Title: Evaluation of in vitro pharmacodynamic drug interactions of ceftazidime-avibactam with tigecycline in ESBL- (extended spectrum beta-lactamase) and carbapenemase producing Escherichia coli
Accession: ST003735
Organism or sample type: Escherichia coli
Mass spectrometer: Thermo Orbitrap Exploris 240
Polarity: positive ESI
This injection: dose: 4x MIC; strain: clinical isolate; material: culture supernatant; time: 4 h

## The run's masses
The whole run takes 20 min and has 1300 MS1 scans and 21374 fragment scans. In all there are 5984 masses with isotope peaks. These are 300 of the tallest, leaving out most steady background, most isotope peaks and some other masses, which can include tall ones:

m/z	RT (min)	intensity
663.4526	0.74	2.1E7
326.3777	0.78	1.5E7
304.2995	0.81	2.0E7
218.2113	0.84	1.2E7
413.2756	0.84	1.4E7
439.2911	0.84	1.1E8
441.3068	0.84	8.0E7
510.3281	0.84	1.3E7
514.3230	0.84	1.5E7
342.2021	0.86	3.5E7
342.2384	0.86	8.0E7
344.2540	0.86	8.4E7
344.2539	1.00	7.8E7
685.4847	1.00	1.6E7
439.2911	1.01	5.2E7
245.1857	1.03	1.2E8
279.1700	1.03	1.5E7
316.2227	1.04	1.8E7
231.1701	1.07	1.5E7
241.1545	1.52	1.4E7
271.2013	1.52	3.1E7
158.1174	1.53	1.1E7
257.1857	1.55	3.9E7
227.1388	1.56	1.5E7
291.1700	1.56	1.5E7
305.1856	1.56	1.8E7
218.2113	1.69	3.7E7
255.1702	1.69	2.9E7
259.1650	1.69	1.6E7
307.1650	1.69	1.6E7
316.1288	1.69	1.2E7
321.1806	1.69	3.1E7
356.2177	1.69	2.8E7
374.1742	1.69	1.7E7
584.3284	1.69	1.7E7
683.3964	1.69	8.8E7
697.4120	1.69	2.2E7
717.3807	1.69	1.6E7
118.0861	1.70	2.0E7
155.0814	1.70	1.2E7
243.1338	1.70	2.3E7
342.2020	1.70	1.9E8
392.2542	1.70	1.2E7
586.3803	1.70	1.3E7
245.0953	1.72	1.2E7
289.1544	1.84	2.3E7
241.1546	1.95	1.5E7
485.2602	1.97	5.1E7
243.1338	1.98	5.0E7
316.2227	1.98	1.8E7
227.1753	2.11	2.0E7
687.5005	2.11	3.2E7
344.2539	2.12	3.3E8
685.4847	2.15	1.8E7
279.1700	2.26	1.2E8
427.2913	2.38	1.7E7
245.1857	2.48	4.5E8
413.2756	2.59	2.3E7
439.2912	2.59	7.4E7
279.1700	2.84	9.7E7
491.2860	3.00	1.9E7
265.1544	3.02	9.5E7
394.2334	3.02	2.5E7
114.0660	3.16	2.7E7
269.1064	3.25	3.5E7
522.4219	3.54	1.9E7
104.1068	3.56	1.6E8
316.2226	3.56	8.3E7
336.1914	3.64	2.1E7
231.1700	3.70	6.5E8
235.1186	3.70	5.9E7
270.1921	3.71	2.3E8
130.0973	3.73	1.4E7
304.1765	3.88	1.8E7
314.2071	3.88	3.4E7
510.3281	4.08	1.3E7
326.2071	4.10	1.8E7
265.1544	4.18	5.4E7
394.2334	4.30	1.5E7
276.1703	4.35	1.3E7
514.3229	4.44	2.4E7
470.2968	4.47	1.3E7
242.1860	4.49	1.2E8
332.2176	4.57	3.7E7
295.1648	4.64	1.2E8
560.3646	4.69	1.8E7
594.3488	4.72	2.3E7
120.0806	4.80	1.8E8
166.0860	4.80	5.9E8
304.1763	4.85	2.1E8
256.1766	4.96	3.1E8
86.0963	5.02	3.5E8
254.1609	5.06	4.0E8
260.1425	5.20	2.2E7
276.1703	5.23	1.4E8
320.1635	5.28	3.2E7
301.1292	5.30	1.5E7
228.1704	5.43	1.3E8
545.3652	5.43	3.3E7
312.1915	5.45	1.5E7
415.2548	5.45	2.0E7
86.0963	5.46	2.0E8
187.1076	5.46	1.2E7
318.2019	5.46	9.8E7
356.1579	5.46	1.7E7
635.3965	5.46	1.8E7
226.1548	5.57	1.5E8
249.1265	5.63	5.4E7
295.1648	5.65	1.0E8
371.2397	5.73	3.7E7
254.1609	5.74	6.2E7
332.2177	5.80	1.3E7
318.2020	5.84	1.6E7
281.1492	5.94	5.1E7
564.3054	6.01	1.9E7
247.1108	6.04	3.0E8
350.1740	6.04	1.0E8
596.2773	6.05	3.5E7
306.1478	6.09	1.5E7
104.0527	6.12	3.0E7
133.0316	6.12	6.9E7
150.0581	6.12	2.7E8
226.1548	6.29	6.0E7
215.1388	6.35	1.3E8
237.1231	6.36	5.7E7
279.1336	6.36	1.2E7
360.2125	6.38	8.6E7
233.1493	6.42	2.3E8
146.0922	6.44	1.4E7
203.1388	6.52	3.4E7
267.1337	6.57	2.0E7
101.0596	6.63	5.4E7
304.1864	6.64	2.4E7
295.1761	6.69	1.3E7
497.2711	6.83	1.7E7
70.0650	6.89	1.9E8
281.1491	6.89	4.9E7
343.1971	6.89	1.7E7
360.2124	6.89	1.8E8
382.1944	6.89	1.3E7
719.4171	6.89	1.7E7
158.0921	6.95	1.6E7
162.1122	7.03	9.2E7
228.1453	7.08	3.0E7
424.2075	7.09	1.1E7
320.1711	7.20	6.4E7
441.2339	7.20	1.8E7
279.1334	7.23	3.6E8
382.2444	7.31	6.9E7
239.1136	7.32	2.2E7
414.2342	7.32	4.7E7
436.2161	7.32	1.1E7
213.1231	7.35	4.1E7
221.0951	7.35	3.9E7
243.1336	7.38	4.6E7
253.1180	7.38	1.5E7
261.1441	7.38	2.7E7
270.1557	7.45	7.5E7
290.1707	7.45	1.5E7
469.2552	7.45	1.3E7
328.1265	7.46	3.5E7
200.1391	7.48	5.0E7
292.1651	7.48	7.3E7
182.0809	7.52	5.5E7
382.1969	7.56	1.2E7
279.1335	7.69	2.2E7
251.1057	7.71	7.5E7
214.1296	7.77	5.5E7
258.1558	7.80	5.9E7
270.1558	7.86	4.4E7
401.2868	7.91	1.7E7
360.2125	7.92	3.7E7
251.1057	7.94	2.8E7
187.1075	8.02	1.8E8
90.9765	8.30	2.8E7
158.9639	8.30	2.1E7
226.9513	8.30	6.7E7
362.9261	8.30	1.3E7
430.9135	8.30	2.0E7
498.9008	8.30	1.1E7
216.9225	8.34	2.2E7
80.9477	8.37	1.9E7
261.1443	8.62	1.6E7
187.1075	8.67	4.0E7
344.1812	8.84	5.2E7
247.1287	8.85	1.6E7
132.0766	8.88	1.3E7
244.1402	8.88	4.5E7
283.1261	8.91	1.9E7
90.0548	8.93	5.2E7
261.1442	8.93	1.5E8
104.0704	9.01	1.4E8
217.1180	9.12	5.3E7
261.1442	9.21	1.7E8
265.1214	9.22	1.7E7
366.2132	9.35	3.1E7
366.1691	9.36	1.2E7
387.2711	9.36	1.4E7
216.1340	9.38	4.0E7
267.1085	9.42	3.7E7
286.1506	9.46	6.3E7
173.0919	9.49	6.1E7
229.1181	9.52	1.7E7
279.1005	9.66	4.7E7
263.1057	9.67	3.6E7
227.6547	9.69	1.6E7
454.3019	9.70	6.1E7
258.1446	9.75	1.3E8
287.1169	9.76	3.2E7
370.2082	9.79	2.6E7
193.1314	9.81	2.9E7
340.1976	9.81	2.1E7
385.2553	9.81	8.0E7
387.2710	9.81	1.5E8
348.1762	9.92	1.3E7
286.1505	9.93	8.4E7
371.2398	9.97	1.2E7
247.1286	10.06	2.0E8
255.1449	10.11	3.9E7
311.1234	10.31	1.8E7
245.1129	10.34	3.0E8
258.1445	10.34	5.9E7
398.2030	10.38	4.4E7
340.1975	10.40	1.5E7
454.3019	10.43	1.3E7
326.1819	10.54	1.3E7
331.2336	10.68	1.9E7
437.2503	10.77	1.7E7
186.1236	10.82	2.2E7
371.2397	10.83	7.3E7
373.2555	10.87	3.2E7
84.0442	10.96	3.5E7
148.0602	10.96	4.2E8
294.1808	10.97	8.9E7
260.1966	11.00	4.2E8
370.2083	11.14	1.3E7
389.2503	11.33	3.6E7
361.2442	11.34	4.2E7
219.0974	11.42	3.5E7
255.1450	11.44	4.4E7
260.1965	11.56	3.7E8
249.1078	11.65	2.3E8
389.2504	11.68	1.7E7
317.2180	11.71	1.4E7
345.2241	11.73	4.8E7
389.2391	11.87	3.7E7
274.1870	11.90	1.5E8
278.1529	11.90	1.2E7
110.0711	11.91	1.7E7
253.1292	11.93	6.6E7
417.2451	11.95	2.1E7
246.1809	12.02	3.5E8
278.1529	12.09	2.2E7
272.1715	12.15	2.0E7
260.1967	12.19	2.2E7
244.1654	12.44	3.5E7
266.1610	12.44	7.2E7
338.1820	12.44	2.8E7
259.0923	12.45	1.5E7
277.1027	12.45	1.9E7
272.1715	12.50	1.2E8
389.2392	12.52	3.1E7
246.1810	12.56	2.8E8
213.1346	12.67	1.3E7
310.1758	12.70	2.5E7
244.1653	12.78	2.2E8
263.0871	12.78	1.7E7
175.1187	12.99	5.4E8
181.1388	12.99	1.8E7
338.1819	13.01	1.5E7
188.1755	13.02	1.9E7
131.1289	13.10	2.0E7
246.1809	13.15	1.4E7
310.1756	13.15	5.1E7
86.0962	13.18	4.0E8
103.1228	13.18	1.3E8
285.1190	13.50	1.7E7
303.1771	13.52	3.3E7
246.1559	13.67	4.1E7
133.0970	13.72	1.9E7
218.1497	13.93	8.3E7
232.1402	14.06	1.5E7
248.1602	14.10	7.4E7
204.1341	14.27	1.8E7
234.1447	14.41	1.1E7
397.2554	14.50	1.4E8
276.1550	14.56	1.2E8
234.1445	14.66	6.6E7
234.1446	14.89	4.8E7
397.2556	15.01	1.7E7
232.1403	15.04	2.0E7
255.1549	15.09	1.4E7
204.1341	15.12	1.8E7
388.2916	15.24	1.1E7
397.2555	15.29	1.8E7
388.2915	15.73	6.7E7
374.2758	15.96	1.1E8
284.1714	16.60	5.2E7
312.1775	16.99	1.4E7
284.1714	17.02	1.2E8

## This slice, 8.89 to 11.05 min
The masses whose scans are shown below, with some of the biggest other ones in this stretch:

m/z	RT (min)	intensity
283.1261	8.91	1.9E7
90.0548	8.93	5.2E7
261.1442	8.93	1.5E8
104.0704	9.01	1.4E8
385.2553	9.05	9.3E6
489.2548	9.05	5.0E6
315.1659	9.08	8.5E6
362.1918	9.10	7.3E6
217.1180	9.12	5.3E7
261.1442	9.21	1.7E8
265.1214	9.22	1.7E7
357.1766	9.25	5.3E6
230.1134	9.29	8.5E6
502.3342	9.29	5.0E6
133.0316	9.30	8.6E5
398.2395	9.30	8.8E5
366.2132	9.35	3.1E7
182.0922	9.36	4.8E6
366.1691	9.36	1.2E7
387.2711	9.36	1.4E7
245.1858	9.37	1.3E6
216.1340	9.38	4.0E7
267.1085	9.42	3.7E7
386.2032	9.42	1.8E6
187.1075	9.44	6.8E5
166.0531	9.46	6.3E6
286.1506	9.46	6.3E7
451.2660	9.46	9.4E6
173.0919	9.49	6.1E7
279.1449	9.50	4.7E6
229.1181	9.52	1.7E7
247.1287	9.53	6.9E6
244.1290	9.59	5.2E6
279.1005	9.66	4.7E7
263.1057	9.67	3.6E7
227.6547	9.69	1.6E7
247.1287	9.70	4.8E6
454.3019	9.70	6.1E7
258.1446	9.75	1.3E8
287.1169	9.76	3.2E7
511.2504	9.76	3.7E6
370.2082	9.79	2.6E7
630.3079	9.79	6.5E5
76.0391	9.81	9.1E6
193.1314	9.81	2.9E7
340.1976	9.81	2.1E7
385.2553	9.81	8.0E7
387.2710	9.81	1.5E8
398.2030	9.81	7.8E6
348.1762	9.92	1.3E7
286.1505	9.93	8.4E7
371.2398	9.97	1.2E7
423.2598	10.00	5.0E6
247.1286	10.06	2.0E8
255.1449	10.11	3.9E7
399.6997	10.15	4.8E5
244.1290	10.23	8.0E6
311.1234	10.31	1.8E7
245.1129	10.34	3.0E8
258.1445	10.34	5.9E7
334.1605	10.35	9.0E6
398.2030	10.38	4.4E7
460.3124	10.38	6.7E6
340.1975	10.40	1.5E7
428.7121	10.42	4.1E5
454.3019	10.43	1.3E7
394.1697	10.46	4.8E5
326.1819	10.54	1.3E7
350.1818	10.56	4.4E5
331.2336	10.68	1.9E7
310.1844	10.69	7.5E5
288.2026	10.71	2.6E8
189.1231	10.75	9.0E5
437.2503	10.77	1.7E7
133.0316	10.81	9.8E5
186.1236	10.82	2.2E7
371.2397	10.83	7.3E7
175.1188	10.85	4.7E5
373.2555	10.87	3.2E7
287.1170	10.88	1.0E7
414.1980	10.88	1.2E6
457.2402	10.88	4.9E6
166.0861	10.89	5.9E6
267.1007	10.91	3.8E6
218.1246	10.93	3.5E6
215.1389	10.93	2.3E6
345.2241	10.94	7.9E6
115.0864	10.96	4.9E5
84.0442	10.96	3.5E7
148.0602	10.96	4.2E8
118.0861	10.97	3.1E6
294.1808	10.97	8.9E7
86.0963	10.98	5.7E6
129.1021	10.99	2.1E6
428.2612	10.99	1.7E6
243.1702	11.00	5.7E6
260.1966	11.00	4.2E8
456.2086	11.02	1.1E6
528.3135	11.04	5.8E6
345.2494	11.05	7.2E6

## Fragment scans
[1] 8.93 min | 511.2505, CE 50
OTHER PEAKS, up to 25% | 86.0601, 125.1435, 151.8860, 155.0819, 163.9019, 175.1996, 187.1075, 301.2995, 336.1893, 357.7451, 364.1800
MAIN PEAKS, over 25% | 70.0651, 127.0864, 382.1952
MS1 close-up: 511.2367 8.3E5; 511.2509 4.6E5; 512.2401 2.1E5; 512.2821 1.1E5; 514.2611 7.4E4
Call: C22H35N6O8+; most likely C22H34N6O8 as [M+H]+. No structure assigned.
Peak assignments:
382.1952 C16H26N6O5+•
187.1075 C8H15N2O3+
155.0819 C7H11N2O2+
127.0864 C6H11N2O+
86.0601 C4H8NO+
70.0651 C4H8N+
Possible structures for C22H34N6O8 [M+H]+ (probability):
CC(NC(=O)C1CCCN1C(=O)CNC(=O)C1CC(O)CN1C(=O)C1CCCN1C(=O)CN)C(=O)O, p=53%
not listed, p=47%

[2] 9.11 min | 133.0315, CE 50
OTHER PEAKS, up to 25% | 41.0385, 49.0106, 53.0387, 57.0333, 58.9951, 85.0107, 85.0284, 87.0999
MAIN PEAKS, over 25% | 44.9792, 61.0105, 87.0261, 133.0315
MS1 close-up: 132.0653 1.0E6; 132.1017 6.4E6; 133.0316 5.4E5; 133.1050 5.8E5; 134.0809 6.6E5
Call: C5H9O2S+; most likely C5H8O2S as [M+H]+. No structure assigned. The spectrum may be mixed.
Peak assignments:
133.0315 C5H9O2S+ (precursor)
87.0261 C4H7S+
85.0284 C4H5O2+
85.0107 C4H5S+
61.0105 C2H5S+
58.9951 C2H3S+
57.0333 C3H5O+
53.0387 C4H5+
49.0106 CH5S+
44.9792 CHS+
41.0385 C3H5+
Possible structures for C5H8O2S [M+H]+ (probability):
3-methylsulfanyloxolan-2-one, CSC1CCOC1=O, p=19%
not listed, p=81%

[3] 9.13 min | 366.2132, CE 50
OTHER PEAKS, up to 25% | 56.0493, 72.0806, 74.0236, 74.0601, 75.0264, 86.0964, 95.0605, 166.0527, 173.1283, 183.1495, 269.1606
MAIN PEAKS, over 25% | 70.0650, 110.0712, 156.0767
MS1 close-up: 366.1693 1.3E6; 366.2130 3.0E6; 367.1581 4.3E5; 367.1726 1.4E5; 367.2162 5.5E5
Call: Tentatively CCC(C)C(NC(=O)C1CCCN1)C(=O)NC(Cc1cnc[nH]1)C(=O)O or a related isomer (C17H27N5O4, [M+H]+).
Peak assignments:
269.1606 C12H21N4O3+
183.1495 C10H19N2O+
173.1283 C8H17N2O2+
166.0527 C11H6N2+•
156.0767 C6H10N3O2+
110.0712 C5H8N3+
95.0605 C5H7N2+
86.0964 C5H12N+
74.0601 C3H8NO+
74.0236 C2H4NO2+
72.0806 C4H10N+
70.0650 C4H8N+
56.0493 C3H6N+
Possible structures for C17H27N5O4 [M+H]+ (probability):
CCC(C)C(NC(=O)C1CCCN1)C(=O)NC(Cc1cnc[nH]1)C(=O)O, p=18%
CC(C)CC(NC(=O)C1CCCN1)C(=O)NC(Cc1cnc[nH]1)C(=O)O, p=8%
not listed, p=74%

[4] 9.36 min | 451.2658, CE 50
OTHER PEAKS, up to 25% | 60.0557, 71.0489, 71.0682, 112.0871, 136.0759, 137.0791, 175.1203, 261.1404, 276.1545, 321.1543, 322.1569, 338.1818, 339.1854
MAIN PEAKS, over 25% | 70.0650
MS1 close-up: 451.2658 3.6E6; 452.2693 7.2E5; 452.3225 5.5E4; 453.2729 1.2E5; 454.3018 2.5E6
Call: Tentatively Arg-Leu-Tyr, CC(C)CC(NC(=O)C(N)CCCN=C(N)N)C(=O)NC(Cc1ccc(O)cc1)C(=O)O or a related isomer (C21H34N6O5, [M+H]+).
Peak assignments:
338.1818 C15H24N5O4+
276.1545 C11H22N3O5+
136.0759 C8H10NO+
112.0871 C5H10N3+
71.0489 C4H7O+
70.0650 C4H8N+

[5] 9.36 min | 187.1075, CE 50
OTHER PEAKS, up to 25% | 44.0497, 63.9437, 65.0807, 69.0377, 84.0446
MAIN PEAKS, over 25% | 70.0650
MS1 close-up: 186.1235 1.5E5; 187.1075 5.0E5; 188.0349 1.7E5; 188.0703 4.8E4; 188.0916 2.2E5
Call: Tentatively Alanyl-proline, CC(N)C(=O)N1CCCC1C(=O)O or a related isomer (C8H14N2O3, [M+H]+). Likely class: Carboxylic acids and derivatives.
Peak assignments:
84.0446 C4H6NO+
70.0650 C4H8N+
44.0497 C2H6N+

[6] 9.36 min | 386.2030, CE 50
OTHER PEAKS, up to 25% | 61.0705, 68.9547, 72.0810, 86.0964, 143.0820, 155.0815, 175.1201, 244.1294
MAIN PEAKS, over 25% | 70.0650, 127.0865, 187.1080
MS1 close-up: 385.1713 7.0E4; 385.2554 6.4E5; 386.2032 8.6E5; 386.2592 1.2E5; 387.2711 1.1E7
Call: C16H28N5O6+; most likely C16H27N5O6 as [M+H]+. No structure assigned.
Peak assignments:
244.1294 C10H18N3O4+
187.1080 C8H15N2O3+
155.0815 C7H11N2O2+
143.0820 C6H11N2O2+
127.0865 C6H11N2O+
86.0964 C5H12N+
70.0650 C4H8N+
Possible structures for C16H27N5O6 [M+H]+ (probability):
CC(N)C(=O)NC(C)C(=O)NCC(=O)N1CCCC1C(=O)NC(C)C(=O)O (in silico), p=17%
not listed, p=83%

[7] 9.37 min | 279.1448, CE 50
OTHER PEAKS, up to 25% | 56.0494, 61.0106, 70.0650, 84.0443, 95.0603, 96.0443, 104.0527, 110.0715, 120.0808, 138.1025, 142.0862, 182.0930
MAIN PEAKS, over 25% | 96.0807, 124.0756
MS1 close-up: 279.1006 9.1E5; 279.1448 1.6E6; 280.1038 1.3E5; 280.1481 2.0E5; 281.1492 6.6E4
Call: Best ion formula, uncertain: C13H19N4O3+.
Peak assignments:
182.0930 C8H12N3O2+
142.0862 C7H12NO2+
138.1025 C7H12N3+
124.0756 C7H10NO+
120.0808 C8H10N+
110.0715 C5H8N3+
96.0807 C6H10N+
96.0443 C5H6NO+
95.0603 C5H7N2+
84.0443 C4H6NO+
70.0650 C4H8N+
56.0494 C3H6N+
Possible structures for C13H20N4O4 [M+H-H2O]+ (probability):
O=C(O)C(Cc1cnc[nH]1)NCCN1CCCC1C(=O)O, p=22%
not listed, p=78%

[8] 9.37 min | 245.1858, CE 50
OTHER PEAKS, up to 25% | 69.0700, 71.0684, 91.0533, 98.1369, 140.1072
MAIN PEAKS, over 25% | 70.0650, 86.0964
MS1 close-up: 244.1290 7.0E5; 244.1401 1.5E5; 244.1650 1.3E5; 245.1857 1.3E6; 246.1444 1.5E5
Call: Tentatively H-Leu-Ile-OH, CCC(C)C(NC(=O)C(N)CC(C)C)C(=O)O or a related isomer (C12H24N2O3, [M+H]+).
Peak assignments:
140.1072 C8H14NO+
86.0964 C5H12N+
70.0650 C4H8N+
69.0700 C5H9+

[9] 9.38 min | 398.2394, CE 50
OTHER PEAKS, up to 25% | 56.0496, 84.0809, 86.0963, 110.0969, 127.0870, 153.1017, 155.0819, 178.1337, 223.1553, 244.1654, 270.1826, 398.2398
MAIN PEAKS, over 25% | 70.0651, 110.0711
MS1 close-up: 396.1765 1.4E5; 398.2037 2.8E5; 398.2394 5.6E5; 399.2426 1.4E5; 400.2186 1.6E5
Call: C18H32N5O5+; most likely C18H31N5O5 as [M+H]+. No structure assigned.
Peak assignments:
398.2398 C18H32N5O5+ (precursor)
244.1654 C11H22N3O3+
223.1553 C11H19N4O+
178.1337 C10H16N3+
155.0819 C7H11N2O2+
153.1017 C8H13N2O+
127.0870 C6H11N2O+
110.0969 C7H12N+
110.0711 C5H8N3+
86.0963 C5H12N+
84.0809 C5H10N+
70.0651 C4H8N+
56.0496 C3H6N+
Possible structures for C18H31N5O5 [M+H]+ (probability):
NCCCCC(NC(=O)C1CCCN1C(=O)C1CCCN1C(=O)CN)C(=O)O (in silico), p=13%
NCCCCC(NC(=O)C1CCCN1C(=O)CNC(=O)C1CCCN1)C(=O)O (in silico), p=4%
not listed, p=83%

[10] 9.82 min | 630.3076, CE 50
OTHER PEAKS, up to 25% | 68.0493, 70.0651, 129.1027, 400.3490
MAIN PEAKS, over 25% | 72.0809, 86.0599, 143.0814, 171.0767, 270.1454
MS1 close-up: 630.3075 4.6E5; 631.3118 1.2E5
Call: Candidate ion formulas, none certain: C25H48N3O15+ 0.20. Fragments with one fitting formula: 171.0767 C7H11N2O3+, 143.0814 C6H11N2O2+, 86.0599 C4H8NO+, 72.0809 C4H10N+, 70.0651 C4H8N+, 68.0493 C4H6N+. Often a marker: 70.0651 (proline immonium); isomers are possible.

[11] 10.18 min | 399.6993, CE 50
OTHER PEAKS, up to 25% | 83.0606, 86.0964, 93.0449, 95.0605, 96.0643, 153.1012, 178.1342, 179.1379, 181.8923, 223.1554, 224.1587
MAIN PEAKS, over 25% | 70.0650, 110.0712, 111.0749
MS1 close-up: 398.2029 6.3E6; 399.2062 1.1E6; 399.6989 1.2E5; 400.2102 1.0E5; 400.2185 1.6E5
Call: Fragments with one fitting formula: 110.0712 C5H8N3+, 95.0605 C5H7N2+, 93.0449 C5H5N2+, 86.0964 C5H12N+, 83.0606 C4H7N2+, 70.0650 C4H8N+. Often a marker: 110.0712 (histidine immonium), 86.0964 (leucine or isoleucine immonium), 70.0650 (proline immonium); isomers are possible. The spectrum may be mixed.

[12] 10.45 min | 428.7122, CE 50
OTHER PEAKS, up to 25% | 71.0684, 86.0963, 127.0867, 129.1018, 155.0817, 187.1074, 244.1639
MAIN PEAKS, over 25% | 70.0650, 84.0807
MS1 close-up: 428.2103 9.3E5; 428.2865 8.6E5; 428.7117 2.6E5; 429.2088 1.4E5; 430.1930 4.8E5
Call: Fragments with one fitting formula: 129.1018 C6H13N2O+, 127.0867 C6H11N2O+, 86.0963 C5H12N+, 84.0807 C5H10N+, 70.0650 C4H8N+. Often a marker: 84.0807 (lysine or pipecolate immonium), 70.0650 (proline immonium); isomers are possible. The spectrum may be mixed.

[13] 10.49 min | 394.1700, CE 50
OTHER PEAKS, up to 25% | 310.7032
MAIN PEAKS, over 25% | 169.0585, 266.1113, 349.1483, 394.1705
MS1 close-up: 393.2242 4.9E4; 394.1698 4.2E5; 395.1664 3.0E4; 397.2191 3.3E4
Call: C15H25N5NaO6+; most likely C15H25N5O6 as [M+Na]+. No structure assigned. Another ion of the same compound would help confirm this.
Peak assignments:
394.1705 C15H25N5NaO6+ (precursor)
349.1483 C14H22N4NaO5+
266.1113 C10H17N3NaO4+
169.0585 C5H10N2NaO3+

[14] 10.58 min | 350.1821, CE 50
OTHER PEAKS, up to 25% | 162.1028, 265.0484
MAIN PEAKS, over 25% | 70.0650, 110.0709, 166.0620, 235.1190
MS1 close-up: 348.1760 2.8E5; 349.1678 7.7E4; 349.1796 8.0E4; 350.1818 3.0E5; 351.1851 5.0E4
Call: C16H24N5O4+; most likely C16H23N5O4 as [M+H]+. No structure assigned.
Peak assignments:
235.1190 C11H15N4O2+
166.0620 C9H10O3+•
162.1028 C9H12N3+
110.0709 C5H8N3+
70.0650 C4H8N+
Possible structures for C16H23N5O4 [M+H]+ (probability):
O=C(NC(Cc1cnc[nH]1)C(=O)N1CCCC1C(=O)O)C1CCCN1, p=46%
NC(Cc1cnc[nH]1)C(=O)N1CCCC1C(=O)N1CCCC1C(=O)O, p=22%
not listed, p=32%

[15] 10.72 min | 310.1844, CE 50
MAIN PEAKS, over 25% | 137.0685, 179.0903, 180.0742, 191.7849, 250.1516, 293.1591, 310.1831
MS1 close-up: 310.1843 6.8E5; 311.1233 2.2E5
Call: C12H25N5NaO3+; most likely C12H25N5O3 as [M+Na]+. No structure assigned.
Peak assignments:
310.1831 C12H25N5NaO3+ (precursor)
293.1591 C12H22N4NaO3+
250.1516 C11H21N3NaO2+
180.0742 C6H11N3NaO2+
179.0903 C6H12N4NaO+
137.0685 C5H10N2NaO+

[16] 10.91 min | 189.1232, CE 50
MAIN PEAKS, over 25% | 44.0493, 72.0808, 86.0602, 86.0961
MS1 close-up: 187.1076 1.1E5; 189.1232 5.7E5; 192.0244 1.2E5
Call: The ion is C8H17N2O3+. Possibly formed in the source.
Peak assignments:
86.0961 C5H12N+
86.0602 C4H8NO+
72.0808 C4H10N+
44.0493 C2H6N+

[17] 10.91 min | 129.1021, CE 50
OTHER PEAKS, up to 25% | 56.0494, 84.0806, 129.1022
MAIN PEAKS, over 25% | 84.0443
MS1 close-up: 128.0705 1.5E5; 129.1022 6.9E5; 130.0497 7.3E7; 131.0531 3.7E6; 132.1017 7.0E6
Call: The ion is C6H13N2O+. Possibly formed in the source.
Peak assignments:
129.1022 C6H13N2O+ (precursor)
84.0806 C5H10N+
84.0443 C4H6NO+
56.0494 C3H6N+

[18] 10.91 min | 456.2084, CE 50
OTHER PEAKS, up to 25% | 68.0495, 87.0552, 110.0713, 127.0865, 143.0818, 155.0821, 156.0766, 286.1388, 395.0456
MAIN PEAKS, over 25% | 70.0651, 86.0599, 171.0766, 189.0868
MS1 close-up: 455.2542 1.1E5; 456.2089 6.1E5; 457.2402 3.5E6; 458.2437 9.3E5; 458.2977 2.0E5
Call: C19H30N5O8+; most likely C19H29N5O8 as [M+H]+. No structure assigned.
Peak assignments:
286.1388 C12H20N3O5+
189.0868 C7H13N2O4+
171.0766 C7H11N2O3+
156.0766 C6H10N3O2+
155.0821 C7H11N2O2+
143.0818 C6H11N2O2+
127.0865 C6H11N2O+
110.0713 C5H8N3+
87.0552 C3H7N2O+
86.0599 C4H8NO+
70.0651 C4H8N+
68.0495 C4H6N+

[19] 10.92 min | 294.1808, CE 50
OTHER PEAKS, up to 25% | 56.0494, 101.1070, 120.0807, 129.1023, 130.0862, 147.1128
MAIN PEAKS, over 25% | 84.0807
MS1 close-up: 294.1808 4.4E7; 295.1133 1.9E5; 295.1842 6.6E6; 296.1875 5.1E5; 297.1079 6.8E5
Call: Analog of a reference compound (NCCCCC(NC(=O)Cc1ccccc1)C(=O)O); mass difference +29.0265, +CH3N. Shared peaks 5, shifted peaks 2. Ion C15H24N3O3+, neutral C15H23N3O3. The formula is firmer than the structure.
Peak assignments:
147.1128 C6H15N2O2+
130.0862 C6H12NO2+
129.1023 C6H13N2O+
120.0807 C8H10N+
101.1070 C5H13N2+
84.0807 C5H10N+
56.0494 C3H6N+

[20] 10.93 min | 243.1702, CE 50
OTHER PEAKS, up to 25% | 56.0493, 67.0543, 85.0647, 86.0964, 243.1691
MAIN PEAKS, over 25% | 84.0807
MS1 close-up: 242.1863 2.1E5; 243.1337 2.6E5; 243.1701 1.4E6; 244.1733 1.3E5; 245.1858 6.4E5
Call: The ion is C12H23N2O3+. Likely class: Carboxylic acids and derivatives.
Peak assignments:
243.1691 C12H23N2O3+ (precursor)
84.0807 C5H10N+

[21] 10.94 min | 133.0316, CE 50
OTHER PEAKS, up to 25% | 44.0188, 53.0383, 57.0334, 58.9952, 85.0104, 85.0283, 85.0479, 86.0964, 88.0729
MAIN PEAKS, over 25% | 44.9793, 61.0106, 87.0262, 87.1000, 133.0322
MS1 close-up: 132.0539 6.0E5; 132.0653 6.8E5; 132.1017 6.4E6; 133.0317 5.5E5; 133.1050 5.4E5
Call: The ion is C5H9O2S+.
Peak assignments:
133.0322 C5H9O2S+ (precursor)
87.0262 C4H7S+
85.0283 C4H5O2+
85.0104 C4H5S+
61.0106 C2H5S+
58.9952 C2H3S+
57.0334 C3H5O+
53.0383 C4H5+
44.9793 CHS+

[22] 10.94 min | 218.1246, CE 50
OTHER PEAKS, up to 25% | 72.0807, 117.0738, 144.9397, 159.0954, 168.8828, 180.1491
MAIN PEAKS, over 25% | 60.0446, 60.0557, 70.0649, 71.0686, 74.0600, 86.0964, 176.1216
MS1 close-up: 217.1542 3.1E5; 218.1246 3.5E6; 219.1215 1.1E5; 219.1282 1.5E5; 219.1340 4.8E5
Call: C7H16N5O3+; most likely C7H15N5O3 as [M+H]+. No structure assigned. Likely class: Carboxylic acids and derivatives.
Peak assignments:
86.0964 C5H12N+
74.0600 C3H8NO+
72.0807 C4H10N+
70.0649 C4H8N+
60.0446 C2H6NO+

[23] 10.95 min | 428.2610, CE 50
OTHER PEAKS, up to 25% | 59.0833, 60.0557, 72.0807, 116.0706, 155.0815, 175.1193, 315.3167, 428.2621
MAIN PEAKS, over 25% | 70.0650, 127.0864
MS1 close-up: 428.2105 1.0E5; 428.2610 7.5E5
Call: C18H34N7O5+; most likely C18H33N7O5 as [M+H]+. No structure assigned.
Peak assignments:
428.2621 C18H34N7O5+ (precursor)
175.1193 C6H15N4O2+
155.0815 C7H11N2O2+
127.0864 C6H11N2O+
116.0706 C5H10NO2+
72.0807 C4H10N+
70.0650 C4H8N+
Possible structures for C18H33N7O5 [M+H]+ (probability):
CC(C)C(N)C(=O)NCC(=O)N1CCCC1C(=O)NC(CCCNC(=N)N)C(=O)O (in silico), p=11%
not listed, p=89%

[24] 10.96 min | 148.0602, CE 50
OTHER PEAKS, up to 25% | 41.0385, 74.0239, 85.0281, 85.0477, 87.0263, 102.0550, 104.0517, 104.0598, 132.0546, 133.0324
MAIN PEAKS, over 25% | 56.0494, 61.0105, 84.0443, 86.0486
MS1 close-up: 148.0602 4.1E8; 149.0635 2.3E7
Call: The ion is C5H10NO4+. Likely class: Carboxylic acids and derivatives. Possibly formed in the source.
Peak assignments:
102.0550 C4H8NO2+
84.0443 C4H6NO+
56.0494 C3H6N+

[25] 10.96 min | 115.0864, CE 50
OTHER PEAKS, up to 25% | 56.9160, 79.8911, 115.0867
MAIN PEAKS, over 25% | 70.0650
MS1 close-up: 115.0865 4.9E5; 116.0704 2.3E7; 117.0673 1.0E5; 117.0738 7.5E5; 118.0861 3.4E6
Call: The ion is C5H11N2O+. Possibly formed in the source.
Peak assignments:
115.0867 C5H11N2O+ (precursor)
70.0650 C4H8N+

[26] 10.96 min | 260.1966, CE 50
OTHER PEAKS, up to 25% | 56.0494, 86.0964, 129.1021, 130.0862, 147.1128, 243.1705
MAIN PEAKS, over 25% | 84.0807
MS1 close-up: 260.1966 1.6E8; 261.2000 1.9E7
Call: [M+H]+, C12H25N3O3, CC(C)CC(NC(=O)C(N)CCCCN)C(=O)O, H-Lys-Leu-OH [level 2] Isomers are not excluded.
Peak assignments:
243.1705 C12H23N2O3+
147.1128 C6H15N2O2+
130.0862 C6H12NO2+
129.1021 C6H13N2O+
86.0964 C5H12N+
84.0807 C5H10N+
56.0494 C3H6N+

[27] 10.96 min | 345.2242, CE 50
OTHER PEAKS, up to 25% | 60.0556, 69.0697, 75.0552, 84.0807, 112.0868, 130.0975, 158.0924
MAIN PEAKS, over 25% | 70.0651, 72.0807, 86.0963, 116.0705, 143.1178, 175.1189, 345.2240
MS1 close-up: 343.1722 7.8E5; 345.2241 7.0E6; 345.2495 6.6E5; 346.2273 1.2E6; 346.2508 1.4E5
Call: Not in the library, but it fragments like isoleucylarginine (CCC(C)C(N)C(=O)NC(CCCN=C(N)N)C(=O)O) offset by +57.0215 = +C2H3NO. (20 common, 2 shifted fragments) Formula C14H28N6O4, [M+H]+. The scaffold is a hypothesis.
Peak assignments:
345.2240 C14H29N6O4+ (precursor)
175.1189 C6H15N4O2+
158.0924 C6H12N3O2+
143.1178 C7H15N2O+
130.0975 C5H12N3O+
116.0705 C5H10NO2+
112.0868 C5H10N3+
86.0963 C5H12N+
84.0807 C5H10N+
72.0807 C4H10N+
70.0651 C4H8N+
69.0697 C5H9+

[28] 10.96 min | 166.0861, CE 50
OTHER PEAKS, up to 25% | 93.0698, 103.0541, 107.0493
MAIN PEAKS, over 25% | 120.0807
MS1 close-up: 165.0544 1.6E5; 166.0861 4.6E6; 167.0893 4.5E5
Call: C9H11NO2, seen as [M+H]+. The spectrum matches Phenylalanine, c1ccccc1CC(N)C(=O)O (MSI level 2). A positional isomer or stereoisomer could give the same spectrum.
Peak assignments:
120.0807 C8H10N+
107.0493 C7H7O+
103.0541 C8H7+
93.0698 C7H9+

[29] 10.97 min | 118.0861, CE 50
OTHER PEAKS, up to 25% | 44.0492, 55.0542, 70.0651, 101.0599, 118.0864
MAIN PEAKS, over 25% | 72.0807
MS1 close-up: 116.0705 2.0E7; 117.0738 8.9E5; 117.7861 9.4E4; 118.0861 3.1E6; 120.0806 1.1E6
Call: The ion is C5H12NO2+.
Peak assignments:
118.0864 C5H12NO2+ (precursor)
72.0807 C4H10N+
70.0651 C4H8N+
55.0542 C4H7+

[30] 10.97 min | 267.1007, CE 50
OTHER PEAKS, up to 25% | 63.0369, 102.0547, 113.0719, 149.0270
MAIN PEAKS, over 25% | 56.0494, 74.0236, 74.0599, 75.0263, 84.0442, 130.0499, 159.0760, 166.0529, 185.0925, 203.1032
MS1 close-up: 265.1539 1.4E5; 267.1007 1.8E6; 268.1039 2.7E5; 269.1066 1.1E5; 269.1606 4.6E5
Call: C9H19N2O5S+; most likely C9H18N2O5S as [M+H]+. No structure assigned.
Peak assignments:
203.1032 C8H15N2O4+
185.0925 C8H13N2O3+
166.0529 C5H12NO3S+
159.0760 C6H11N2O3+
149.0270 C5H9O3S+
130.0499 C5H8NO3+
102.0547 C4H8NO2+
84.0442 C4H6NO+
74.0599 C3H8NO+
74.0236 C2H4NO2+
56.0494 C3H6N+
Possible structures for C9H18N2O5S [M+H]+ (probability):
CC(O)C(N)C(=O)NC(CCS(C)=O)C(=O)O, p=31%
not listed, p=69%

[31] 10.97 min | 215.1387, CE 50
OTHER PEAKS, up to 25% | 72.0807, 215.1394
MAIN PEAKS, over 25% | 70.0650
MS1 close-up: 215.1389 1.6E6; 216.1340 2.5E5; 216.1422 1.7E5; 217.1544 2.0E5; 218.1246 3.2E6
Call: The ion is C10H19N2O3+. Possibly formed in the source.
Peak assignments:
215.1394 C10H19N2O3+ (precursor)
70.0650 C4H8N+

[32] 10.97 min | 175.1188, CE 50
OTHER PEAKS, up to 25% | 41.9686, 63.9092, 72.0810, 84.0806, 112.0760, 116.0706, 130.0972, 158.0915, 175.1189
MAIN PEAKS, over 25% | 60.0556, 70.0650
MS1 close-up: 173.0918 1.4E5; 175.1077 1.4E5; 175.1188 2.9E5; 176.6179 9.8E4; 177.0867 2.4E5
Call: Putatively Arginine (C6H14N4O2, [M+H]+): N=C(N)NCCCC(N)C(=O)O No standard was run, so an isomer is possible.
Peak assignments:
175.1189 C6H15N4O2+ (precursor)
158.0915 C6H12N3O2+
130.0972 C5H12N3O+
116.0706 C5H10NO2+
72.0810 C4H10N+
70.0650 C4H8N+

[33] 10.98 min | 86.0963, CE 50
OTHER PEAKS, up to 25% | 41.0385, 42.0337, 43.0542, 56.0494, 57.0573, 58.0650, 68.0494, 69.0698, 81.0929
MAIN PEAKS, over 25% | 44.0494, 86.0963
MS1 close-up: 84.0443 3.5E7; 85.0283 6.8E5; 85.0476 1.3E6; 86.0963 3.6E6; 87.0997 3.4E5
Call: The ion is C5H12N+. Possibly formed in the source.
Peak assignments:
86.0963 C5H12N+ (precursor)
69.0698 C5H9+
56.0494 C3H6N+
44.0494 C2H6N+
43.0542 C3H7+
42.0337 C2H4N+
41.0385 C3H5+

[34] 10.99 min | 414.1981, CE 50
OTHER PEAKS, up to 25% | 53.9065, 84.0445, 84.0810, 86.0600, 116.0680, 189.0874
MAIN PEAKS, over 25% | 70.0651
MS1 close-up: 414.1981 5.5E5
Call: C17H28N5O7+; most likely C17H27N5O7 as [M+H]+. No structure assigned.
Peak assignments:
189.0874 C7H13N2O4+
86.0600 C4H8NO+
84.0810 C5H10N+
84.0445 C4H6NO+
70.0651 C4H8N+

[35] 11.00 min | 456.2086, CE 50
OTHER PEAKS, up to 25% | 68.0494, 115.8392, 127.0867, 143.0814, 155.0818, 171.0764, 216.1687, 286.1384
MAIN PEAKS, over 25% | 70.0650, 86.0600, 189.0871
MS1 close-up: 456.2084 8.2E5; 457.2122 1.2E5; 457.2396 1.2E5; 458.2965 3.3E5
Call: C19H30N5O8+; most likely C19H29N5O8 as [M+H]+. No structure assigned.
Peak assignments:
189.0871 C7H13N2O4+
171.0764 C7H11N2O3+
155.0818 C7H11N2O2+
143.0814 C6H11N2O2+
127.0867 C6H11N2O+
86.0600 C4H8NO+
70.0650 C4H8N+
68.0494 C4H6N+

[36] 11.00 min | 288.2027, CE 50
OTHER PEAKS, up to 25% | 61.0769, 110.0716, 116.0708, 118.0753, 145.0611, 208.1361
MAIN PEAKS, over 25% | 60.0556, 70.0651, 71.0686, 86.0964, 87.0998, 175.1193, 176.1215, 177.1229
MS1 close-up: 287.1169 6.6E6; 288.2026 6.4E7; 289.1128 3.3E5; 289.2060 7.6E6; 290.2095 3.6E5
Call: This mass peaks at the same time as that of scan 15, and the two masses fit one molecule, C12H25N5O3, as [M+Na]+ there and [M+H]+ here. The ion is then C12H26N5O3+.
Peak assignments:
177.1229 C7H17N2O3+
175.1193 C6H15N4O2+
145.0611 C5H9N2O3+
116.0708 C5H10NO2+
110.0716 C5H8N3+
86.0964 C5H12N+
70.0651 C4H8N+
61.0769 C2H9N2+

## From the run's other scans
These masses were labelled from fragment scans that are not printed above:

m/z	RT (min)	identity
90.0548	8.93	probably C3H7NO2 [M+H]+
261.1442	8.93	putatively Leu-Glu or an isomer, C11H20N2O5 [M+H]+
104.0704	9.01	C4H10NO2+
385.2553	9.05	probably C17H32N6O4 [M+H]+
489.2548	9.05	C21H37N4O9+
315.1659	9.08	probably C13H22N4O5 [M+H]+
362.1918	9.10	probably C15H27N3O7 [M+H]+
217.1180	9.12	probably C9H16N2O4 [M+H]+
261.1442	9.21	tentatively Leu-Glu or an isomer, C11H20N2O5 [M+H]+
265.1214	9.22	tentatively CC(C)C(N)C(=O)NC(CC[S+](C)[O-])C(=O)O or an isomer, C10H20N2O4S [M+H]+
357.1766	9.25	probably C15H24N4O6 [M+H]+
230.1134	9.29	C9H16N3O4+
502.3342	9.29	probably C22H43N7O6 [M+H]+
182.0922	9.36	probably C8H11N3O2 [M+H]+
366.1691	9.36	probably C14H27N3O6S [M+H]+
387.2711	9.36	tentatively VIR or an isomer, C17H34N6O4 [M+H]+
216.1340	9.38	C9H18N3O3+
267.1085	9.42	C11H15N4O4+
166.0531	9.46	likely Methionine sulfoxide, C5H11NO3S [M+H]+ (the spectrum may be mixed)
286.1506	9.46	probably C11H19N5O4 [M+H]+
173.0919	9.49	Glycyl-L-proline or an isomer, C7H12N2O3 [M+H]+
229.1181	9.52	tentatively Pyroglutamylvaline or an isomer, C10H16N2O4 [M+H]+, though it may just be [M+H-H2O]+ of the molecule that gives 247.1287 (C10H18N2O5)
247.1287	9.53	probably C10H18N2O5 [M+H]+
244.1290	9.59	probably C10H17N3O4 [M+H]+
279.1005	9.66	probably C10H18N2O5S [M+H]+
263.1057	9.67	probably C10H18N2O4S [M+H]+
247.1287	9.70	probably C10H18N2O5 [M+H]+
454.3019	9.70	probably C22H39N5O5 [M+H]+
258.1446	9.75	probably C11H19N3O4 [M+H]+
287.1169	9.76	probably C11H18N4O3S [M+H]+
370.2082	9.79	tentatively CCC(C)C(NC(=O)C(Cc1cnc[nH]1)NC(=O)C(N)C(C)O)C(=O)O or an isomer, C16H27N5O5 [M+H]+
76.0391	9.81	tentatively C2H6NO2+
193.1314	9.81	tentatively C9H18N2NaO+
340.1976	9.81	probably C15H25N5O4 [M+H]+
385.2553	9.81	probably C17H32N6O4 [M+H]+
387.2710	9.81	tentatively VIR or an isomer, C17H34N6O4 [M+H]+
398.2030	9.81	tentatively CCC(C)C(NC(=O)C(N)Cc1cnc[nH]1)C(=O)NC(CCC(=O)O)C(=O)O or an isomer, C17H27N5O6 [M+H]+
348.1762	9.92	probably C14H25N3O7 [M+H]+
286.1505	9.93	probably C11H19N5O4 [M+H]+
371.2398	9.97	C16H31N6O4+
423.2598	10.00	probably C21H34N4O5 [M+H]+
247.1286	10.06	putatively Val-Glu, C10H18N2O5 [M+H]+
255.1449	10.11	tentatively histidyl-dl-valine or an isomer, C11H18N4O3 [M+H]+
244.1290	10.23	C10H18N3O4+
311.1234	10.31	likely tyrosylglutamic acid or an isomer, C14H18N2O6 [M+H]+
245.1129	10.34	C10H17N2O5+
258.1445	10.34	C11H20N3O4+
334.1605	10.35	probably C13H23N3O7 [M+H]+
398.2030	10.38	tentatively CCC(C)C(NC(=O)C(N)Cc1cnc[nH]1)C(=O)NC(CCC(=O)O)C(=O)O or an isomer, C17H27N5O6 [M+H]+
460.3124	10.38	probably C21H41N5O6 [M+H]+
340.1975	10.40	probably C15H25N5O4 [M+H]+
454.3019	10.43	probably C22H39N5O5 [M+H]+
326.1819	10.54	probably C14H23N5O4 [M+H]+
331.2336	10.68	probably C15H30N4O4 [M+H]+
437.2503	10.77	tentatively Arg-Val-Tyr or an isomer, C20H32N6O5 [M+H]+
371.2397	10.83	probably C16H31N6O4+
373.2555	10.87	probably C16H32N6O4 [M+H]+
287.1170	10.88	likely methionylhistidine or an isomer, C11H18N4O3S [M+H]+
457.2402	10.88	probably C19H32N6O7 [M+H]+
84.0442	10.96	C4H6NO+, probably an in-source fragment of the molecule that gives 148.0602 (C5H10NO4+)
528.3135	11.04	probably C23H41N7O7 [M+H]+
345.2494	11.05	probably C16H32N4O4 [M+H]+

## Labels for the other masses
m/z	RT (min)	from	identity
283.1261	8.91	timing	probably [M+Na]+ of the molecule that gives 261.1442 (putatively Leu-Glu or an isomer)
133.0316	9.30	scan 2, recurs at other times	probably C5H8O2S [M+H]+ (the spectrum may be mixed) (perhaps background, or a peak's tail)
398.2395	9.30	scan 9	probably C18H31N5O5 [M+H]+
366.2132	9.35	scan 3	tentatively CCC(C)C(NC(=O)C1CCCN1)C(=O)NC(Cc1cnc[nH]1)C(=O)O or an isomer, C17H27N5O4 [M+H]+
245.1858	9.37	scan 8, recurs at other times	tentatively H-Leu-Ile-OH or an isomer, C12H24N2O3 [M+H]+ (perhaps background, or a peak's tail)
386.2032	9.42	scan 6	probably C16H27N5O6 [M+H]+
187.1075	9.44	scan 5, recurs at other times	tentatively Alanyl-proline or an isomer, C8H14N2O3 [M+H]+ (perhaps background, or a peak's tail)
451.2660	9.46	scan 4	tentatively Arg-Leu-Tyr or an isomer, C21H34N6O5 [M+H]+
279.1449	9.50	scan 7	tentatively C13H19N4O3+
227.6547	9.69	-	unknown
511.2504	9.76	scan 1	probably C22H34N6O8 [M+H]+
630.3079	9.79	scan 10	unknown
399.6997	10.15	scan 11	unknown
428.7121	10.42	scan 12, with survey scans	probably an isotope peak of 428.2103
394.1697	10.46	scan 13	probably C15H25N5O6 [M+Na]+
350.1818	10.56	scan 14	probably C16H23N5O4 [M+H]+
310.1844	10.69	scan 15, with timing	probably [M+Na]+ of the molecule that gives 288.2026 (C12H25N5O3)
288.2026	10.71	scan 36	probably C12H25N5O3 [M+H]+
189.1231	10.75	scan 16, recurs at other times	C8H17N2O3+ (perhaps background, or a peak's tail)
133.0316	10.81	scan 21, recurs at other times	C5H9O2S+ (perhaps background, or a peak's tail)
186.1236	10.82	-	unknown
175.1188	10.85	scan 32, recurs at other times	putatively Arginine, C6H14N4O2 [M+H]+ (perhaps background, or a peak's tail)
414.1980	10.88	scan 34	probably C17H27N5O7 [M+H]+
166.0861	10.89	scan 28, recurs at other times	putatively Phenylalanine, C9H11NO2 [M+H]+ (perhaps background, or a peak's tail)
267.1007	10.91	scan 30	probably C9H18N2O5S [M+H]+
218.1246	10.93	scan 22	probably C7H15N5O3 [M+H]+
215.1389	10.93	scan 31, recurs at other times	C10H19N2O3+ (perhaps background, or a peak's tail)
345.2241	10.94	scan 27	probably C14H28N6O4 [M+H]+
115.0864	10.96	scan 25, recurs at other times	C5H11N2O+ (perhaps background, or a peak's tail)
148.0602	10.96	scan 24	C5H10NO4+
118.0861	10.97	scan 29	C5H12NO2+
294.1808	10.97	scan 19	C15H24N3O3+
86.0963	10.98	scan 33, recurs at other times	C5H12N+ (perhaps background, or a peak's tail)
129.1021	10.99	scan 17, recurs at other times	C6H13N2O+ (perhaps background, or a peak's tail)
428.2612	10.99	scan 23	probably C18H33N7O5 [M+H]+
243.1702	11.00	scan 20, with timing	probably [M+H-NH3]+ of the molecule that gives 260.1966 (putatively H-Lys-Leu-OH or an isomer)
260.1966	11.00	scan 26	putatively H-Lys-Leu-OH or an isomer, C12H25N3O3 [M+H]+
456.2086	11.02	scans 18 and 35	probably C19H29N5O8 [M+H]+

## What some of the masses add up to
- At 8.93 min, 2 masses probably come from one molecule, putatively Leu-Glu or an isomer (C11H20N2O5): 261.1442 [M+H]+ and 283.1261 [M+Na]+.
- At 10.71 min, 2 masses probably come from one molecule, C12H25N5O3: 288.2026 [M+H]+ and 310.1844 [M+Na]+.
- At 11.00 min, 2 masses probably come from one molecule, putatively H-Lys-Leu-OH or an isomer (C12H25N3O3): 260.1966 [M+H]+ and 243.1702 [M+H-NH3]+.